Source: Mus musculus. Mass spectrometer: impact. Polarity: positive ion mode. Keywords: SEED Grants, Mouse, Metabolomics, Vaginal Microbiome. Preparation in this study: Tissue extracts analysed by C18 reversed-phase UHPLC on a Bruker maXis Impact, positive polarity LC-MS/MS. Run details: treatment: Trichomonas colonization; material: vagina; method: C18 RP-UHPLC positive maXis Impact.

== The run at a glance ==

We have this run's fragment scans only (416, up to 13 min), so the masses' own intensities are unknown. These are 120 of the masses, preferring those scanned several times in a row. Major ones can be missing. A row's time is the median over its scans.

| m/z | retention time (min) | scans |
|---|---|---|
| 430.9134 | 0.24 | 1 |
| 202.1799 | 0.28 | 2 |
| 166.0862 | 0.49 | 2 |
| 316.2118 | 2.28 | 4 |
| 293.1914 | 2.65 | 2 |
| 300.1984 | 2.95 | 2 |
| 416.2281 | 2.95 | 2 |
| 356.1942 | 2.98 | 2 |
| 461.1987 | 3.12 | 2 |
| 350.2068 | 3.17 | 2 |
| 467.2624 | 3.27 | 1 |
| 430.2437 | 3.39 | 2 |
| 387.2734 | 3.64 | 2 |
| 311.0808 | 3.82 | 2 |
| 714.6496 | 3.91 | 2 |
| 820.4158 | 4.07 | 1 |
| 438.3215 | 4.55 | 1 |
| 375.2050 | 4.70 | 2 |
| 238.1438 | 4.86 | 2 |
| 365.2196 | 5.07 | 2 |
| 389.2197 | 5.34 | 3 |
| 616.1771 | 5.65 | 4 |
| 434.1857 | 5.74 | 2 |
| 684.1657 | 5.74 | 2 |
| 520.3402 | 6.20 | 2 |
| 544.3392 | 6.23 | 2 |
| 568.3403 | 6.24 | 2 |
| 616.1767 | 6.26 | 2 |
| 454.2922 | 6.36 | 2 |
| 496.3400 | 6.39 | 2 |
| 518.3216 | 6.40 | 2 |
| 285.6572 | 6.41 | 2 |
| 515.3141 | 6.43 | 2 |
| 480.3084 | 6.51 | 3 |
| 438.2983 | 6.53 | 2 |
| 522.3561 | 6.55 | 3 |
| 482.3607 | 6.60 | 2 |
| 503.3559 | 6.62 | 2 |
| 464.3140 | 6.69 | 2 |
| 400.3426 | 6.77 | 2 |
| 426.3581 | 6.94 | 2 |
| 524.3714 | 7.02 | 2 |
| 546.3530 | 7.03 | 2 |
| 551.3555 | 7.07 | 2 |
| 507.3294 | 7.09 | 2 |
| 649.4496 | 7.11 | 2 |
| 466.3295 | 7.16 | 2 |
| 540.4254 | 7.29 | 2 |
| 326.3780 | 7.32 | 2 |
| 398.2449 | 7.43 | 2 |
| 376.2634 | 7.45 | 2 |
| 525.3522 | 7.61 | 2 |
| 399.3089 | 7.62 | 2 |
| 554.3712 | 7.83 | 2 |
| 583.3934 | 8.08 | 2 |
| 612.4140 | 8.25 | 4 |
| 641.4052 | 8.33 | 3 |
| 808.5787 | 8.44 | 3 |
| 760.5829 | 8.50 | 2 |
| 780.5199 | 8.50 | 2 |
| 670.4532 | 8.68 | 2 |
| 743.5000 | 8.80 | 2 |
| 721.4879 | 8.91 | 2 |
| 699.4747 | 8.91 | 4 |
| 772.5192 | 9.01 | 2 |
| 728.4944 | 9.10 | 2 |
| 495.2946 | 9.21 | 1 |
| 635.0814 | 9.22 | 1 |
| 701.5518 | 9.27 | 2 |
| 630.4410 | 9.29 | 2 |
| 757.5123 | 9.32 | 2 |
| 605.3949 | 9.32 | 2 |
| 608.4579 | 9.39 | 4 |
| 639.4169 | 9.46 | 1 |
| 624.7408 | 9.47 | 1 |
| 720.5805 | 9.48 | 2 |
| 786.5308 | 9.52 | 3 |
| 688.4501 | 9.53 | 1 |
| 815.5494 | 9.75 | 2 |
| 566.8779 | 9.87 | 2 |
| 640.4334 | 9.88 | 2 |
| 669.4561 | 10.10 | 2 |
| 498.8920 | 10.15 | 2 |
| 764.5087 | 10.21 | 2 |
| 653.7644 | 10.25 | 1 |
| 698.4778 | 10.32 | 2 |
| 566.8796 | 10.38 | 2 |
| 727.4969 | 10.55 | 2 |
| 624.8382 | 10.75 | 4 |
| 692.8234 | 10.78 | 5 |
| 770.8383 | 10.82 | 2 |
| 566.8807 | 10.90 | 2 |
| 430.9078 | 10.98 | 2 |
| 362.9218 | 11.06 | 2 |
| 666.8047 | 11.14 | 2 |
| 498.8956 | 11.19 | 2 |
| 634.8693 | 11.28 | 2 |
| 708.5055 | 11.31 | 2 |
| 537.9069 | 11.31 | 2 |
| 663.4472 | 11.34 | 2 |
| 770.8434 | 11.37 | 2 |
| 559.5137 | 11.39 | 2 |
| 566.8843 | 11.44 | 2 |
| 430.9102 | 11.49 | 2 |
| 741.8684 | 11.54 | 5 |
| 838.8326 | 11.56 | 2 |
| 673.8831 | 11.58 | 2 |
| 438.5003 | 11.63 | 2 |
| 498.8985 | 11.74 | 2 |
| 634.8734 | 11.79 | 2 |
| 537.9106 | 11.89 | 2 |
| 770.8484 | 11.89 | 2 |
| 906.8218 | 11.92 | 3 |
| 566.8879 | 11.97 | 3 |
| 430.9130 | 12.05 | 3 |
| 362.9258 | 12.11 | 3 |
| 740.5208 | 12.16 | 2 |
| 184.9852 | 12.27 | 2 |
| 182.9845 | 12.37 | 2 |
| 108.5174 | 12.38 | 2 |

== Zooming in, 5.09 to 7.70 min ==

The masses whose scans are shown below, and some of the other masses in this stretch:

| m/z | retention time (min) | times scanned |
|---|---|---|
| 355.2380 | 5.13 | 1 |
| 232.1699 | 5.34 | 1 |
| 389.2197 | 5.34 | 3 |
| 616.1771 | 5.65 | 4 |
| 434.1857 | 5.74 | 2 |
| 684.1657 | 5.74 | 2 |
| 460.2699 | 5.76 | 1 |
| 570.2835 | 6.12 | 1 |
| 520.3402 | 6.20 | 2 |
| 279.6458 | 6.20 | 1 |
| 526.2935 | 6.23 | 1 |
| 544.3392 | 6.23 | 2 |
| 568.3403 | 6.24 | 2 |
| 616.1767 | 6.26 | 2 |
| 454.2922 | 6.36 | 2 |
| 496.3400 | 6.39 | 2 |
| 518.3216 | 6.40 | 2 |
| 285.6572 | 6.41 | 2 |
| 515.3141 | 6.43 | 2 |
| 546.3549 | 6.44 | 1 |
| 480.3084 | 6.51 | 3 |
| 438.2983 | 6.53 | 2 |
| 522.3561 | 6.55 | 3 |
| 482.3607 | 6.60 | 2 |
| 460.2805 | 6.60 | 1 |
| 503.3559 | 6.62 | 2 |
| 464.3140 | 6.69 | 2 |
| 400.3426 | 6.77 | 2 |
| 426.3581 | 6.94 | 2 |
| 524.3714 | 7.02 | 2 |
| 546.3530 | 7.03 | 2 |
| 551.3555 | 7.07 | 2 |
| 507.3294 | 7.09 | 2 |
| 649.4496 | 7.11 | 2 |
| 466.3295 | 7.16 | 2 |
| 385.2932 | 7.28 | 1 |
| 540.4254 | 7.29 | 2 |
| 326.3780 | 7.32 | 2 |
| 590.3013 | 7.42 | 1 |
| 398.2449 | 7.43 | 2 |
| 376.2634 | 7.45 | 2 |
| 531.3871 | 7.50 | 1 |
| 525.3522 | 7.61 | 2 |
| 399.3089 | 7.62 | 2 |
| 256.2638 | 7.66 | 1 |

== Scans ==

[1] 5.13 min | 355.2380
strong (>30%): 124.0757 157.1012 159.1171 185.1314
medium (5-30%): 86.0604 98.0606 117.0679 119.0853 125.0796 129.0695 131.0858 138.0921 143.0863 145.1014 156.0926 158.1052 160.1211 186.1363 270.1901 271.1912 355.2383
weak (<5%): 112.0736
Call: Best ion formula, uncertain: C22H31N2O2+. Estimated probability 0.77.
Peak formulas, by exact mass: 86.0604 C4H8NO+ | 98.0606 C5H8NO+ | 119.0853 C9H11+ | 124.0757 C7H10NO+ | 129.0695 C10H9+ | 131.0858 C10H11+ | 138.0921 C8H12NO+ | 143.0863 C11H11+ | 145.1014 C11H13+ | 157.1012 C12H13+ | 159.1171 C12H15+ | 185.1314 C14H17+ | 355.2383 C22H31N2O2+ (precursor)

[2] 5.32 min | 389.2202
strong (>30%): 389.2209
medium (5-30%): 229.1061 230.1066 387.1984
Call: Best ion formula, uncertain: C23H30N2NaO2+. This scan alone may not settle the call.

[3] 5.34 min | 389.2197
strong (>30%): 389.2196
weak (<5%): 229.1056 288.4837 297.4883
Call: Best ion formula, uncertain: C23H30N2NaO2+. This scan alone may not settle the call.

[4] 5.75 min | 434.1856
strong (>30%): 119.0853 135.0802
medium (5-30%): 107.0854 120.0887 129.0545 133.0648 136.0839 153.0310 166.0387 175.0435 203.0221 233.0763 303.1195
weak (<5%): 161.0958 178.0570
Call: By mass alone: 135.0802 C9H11O+, 129.0545 C6H9O3+, 119.0853 C9H11+, 107.0854 C8H11+. No formula scored well. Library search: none.

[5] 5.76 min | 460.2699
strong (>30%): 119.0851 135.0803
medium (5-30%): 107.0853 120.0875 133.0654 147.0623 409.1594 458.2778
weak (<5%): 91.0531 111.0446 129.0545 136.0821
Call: Ranked ion formulas (unconfirmed): C26H38NO6+, score 0.70. If C26H38NO6+: fragments: 135.0803 C9H11O+, 133.0654 C9H9O+, 129.0545 C6H9O3+, 119.0851 C9H11+, 111.0446 C6H7O2+, 107.0853 C8H11+. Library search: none.

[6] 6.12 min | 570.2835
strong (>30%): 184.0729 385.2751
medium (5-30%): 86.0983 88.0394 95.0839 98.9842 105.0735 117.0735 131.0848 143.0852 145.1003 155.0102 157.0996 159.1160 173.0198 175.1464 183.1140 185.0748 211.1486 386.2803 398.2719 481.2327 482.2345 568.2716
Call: Probably LPS 22:6, C28H44NO9P, as [M+H]+. Estimated probability 0.80.
Peak formulas, by exact mass: 88.0394 C3H6NO2+ | 98.9842 H4O4P+ | 131.0848 C10H11+ | 143.0852 C11H11+ | 145.1003 C11H13+ | 155.0102 C3H8O5P+ | 159.1160 C12H15+ | 183.1140 C7H20O3P+ | 184.0729 C5H15NO4P+ | 211.1486 C16H19+ | 385.2751 C25H37O3+

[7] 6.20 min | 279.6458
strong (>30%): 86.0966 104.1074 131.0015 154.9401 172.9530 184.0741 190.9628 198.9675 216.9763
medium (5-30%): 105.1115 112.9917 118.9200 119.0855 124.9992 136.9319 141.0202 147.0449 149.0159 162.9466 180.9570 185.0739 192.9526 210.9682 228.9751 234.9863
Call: No formula scored well. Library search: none.

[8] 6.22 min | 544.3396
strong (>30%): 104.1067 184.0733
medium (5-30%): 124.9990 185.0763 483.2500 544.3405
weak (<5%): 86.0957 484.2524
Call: Probably LPC 20:4, C28H50NO7P, as [M+H]+. Estimated probability 0.73.
Peak formulas, by exact mass: 86.0957 C5H12N+ | 104.1067 C5H14NO+ | 124.9990 C2H6O4P+ | 184.0733 C5H15NO4P+ | 544.3405 C28H51NO7P+ (precursor)

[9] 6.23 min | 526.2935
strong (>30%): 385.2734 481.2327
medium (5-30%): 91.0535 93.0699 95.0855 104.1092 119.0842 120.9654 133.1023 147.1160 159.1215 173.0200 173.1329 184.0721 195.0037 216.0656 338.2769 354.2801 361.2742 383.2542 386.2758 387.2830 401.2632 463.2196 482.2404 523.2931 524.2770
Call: The ion is C27H45NO7P+. This scan alone may not settle the call.

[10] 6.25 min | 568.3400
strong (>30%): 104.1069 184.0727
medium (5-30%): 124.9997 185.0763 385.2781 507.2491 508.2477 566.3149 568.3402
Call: Probably LPC 22:6, C30H50NO7P, as [M+H]+. Estimated probability 0.80.
Peak formulas, by exact mass: 104.1069 C5H14NO+ | 124.9997 C2H6O4P+ | 184.0727 C5H15NO4P+ | 568.3402 C30H51NO7P+ (precursor)

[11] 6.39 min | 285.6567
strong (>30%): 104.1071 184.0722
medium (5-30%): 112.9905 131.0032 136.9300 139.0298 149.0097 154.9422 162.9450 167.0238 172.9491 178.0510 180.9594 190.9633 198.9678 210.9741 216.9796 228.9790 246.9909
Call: Likely inorganic or metal-containing ion. This scan alone may not settle the call. Estimated probability 0.67.

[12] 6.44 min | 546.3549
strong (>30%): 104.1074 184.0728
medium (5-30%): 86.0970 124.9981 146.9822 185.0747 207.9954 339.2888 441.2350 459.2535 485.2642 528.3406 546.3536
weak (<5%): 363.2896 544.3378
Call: Probably LPC 20:3, C28H52NO7P, as [M+H]+. Estimated probability 0.71.
Peak formulas, by exact mass: 86.0970 C5H12N+ | 104.1074 C5H14NO+ | 184.0728 C5H15NO4P+ | 339.2888 C21H39O3+ | 363.2896 C23H39O3+ | 546.3536 C28H53NO7P+ (precursor)

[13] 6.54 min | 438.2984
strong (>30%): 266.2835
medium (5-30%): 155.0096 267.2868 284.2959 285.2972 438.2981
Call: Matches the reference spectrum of LPE O-16:1: C21H44NO6P, ion [M+H]+. Belongs to ether lysophosphatidylethanolamine.
Peak formulas, by exact mass: 155.0096 C3H8O5P+ | 266.2835 C18H36N+ | 284.2959 C18H38NO+ | 438.2981 C21H45NO6P+ (precursor)

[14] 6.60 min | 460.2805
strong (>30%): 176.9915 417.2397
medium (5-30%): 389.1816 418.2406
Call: Elutes with scan 13, and together they fit one molecule, C21H44NO6P, as [M+H]+ there and [M+Na]+ here. The ion is then C21H44NNaO6P+.

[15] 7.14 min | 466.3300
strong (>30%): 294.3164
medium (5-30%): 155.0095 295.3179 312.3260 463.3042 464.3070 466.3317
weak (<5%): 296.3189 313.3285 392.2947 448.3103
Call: Probably LPE O-18:1, C23H48NO6P, as [M+H]+. This scan alone may not settle the call. Estimated probability 0.84.
Peak formulas, by exact mass: 155.0095 C3H8O5P+ | 294.3164 C20H40N+ | 312.3260 C20H42NO+ | 466.3317 C23H49NO6P+ (precursor)

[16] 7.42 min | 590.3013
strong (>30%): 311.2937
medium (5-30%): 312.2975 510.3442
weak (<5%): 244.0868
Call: Best ion formula, uncertain: C25H52NO10S2+. Estimated probability 0.67.
Possible structures for C25H52NO10S2 [M]+ (probability): CCCCCCCCCCCCCCCCCC(=O)OCC[N+](C)(CCOS(=O)(=O)O)CCOS(=O)(=O)O (in silico) 0.16 | none of these 0.84
Peak formulas, by exact mass: 311.2937 C20H39O2+ | 510.3442 C25H52NO7S+ (SO3 lost)

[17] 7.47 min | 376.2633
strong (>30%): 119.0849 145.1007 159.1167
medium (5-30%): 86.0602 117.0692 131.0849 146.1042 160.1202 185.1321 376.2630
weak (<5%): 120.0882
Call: Likely formula C26H33NO ([M+H]+, ion C26H34NO+). Estimated probability 0.88.
Peak formulas, by exact mass: 86.0602 C4H8NO+ | 117.0692 C9H9+ | 119.0849 C9H11+ | 131.0849 C10H11+ | 145.1007 C11H13+ | 159.1167 C12H15+ | 185.1321 C14H17+ | 376.2630 C26H34NO+ (precursor)

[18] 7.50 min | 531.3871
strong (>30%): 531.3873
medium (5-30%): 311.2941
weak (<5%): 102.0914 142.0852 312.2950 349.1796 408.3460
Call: Best ion formula, uncertain: C27H56NaO8+. Estimated probability 0.73. Likely class: Organooxygen compounds. This ion alone may not settle the call.
Peak formulas, by exact mass: 311.2941 C20H39O2+ | 531.3873 C27H56NaO8+ (precursor)

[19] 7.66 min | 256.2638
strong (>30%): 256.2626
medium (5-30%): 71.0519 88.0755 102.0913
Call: Likely formula C16H33NO ([M+H]+, ion C16H34NO+). Estimated probability 0.76.
Possible structures for C16H33NO [M+H]+ (probability): N-tetradecylacetamide, CCCCCCCCCCCCCCNC(C)=O 0.19 | N-(12-methyltridecyl)acetamide, CC(=O)NCCCCCCCCCCCC(C)C 0.08 | Palmitamide, CCCCCCCCCCCCCCCC(N)=O 0.07 | none of these 0.66
Peak formulas, by exact mass: 88.0755 C4H10NO+ | 102.0913 C5H12NO+ | 256.2626 C16H34NO+ (precursor)

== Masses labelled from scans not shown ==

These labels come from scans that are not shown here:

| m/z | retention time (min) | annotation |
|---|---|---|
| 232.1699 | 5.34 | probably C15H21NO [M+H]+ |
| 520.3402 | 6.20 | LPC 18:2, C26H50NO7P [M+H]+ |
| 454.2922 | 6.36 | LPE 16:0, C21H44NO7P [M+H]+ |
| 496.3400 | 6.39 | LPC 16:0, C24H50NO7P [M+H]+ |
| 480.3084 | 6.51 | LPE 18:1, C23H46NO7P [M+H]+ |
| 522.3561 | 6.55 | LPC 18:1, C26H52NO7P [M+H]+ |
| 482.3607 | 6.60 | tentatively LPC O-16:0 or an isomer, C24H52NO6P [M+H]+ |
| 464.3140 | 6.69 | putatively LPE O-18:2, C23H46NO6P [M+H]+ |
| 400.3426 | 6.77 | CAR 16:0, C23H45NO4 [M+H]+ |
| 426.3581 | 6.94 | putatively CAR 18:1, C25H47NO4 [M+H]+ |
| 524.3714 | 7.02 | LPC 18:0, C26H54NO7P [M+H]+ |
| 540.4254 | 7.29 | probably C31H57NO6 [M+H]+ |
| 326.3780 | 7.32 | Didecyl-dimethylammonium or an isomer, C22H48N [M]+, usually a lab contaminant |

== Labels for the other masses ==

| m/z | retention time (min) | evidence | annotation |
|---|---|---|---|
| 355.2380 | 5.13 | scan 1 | tentatively C22H31N2O2+ |
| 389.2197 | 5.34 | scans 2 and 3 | tentatively C23H30N2NaO2+ |
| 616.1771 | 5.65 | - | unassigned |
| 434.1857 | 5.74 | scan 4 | unassigned |
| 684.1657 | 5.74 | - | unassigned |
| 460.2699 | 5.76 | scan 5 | unassigned |
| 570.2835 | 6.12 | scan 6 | likely LPS 22:6, C28H44NO9P [M+H]+ |
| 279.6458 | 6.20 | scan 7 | unassigned |
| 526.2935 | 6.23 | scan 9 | probably C27H45NO7P+ |
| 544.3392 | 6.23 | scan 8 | likely LPC 20:4, C28H50NO7P [M+H]+ |
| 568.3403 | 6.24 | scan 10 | likely LPC 22:6, C30H50NO7P [M+H]+ |
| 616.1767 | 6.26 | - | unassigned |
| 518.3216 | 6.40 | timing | probably [M+Na]+ of the molecule that gives 496.3400 (LPC 16:0) |
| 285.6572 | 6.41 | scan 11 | probably an inorganic or metal-containing ion |
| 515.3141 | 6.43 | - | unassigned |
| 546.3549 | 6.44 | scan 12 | likely LPC 20:3, C28H52NO7P [M+H]+ |
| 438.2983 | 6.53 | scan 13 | putatively LPE O-16:1, C21H44NO6P [M+H]+ |
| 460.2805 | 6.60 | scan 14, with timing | probably [M+Na]+ of the molecule that gives 438.2983 (putatively LPE O-16:1) |
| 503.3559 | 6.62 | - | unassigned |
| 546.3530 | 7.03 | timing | probably [M+Na]+ of the molecule that gives 524.3714 (LPC 18:0) |
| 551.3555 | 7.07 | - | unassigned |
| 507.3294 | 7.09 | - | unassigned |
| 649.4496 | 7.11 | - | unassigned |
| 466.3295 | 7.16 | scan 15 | likely LPE O-18:1, C23H48NO6P [M+H]+ |
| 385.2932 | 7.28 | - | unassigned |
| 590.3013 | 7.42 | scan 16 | tentatively C25H52NO10S2+ |
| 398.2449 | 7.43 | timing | probably [M+Na]+ of the molecule that gives 376.2634 (C26H33NO) |
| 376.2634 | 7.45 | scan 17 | probably C26H33NO [M+H]+ |
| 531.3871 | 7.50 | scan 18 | tentatively C27H56NaO8+ |
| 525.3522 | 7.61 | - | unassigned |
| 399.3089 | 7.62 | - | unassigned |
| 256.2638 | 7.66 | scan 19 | probably C16H33NO [M+H]+ |

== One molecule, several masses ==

- At 6.39 min, 2 masses probably come from one molecule, LPC 16:0 (C24H50NO7P): 496.3400 [M+H]+ and 518.3216 [M+Na]+.
- At 6.53 min, 2 masses probably come from one molecule, putatively LPE O-16:1 (C21H44NO6P): 438.2983 [M+H]+ and 460.2805 [M+Na]+.
- At 7.02 min, 2 masses probably come from one molecule, LPC 18:0 (C26H54NO7P): 524.3714 [M+H]+ and 546.3530 [M+Na]+.
- At 7.45 min, 2 masses probably come from one molecule, C26H33NO: 376.2634 [M+H]+ and 398.2449 [M+Na]+.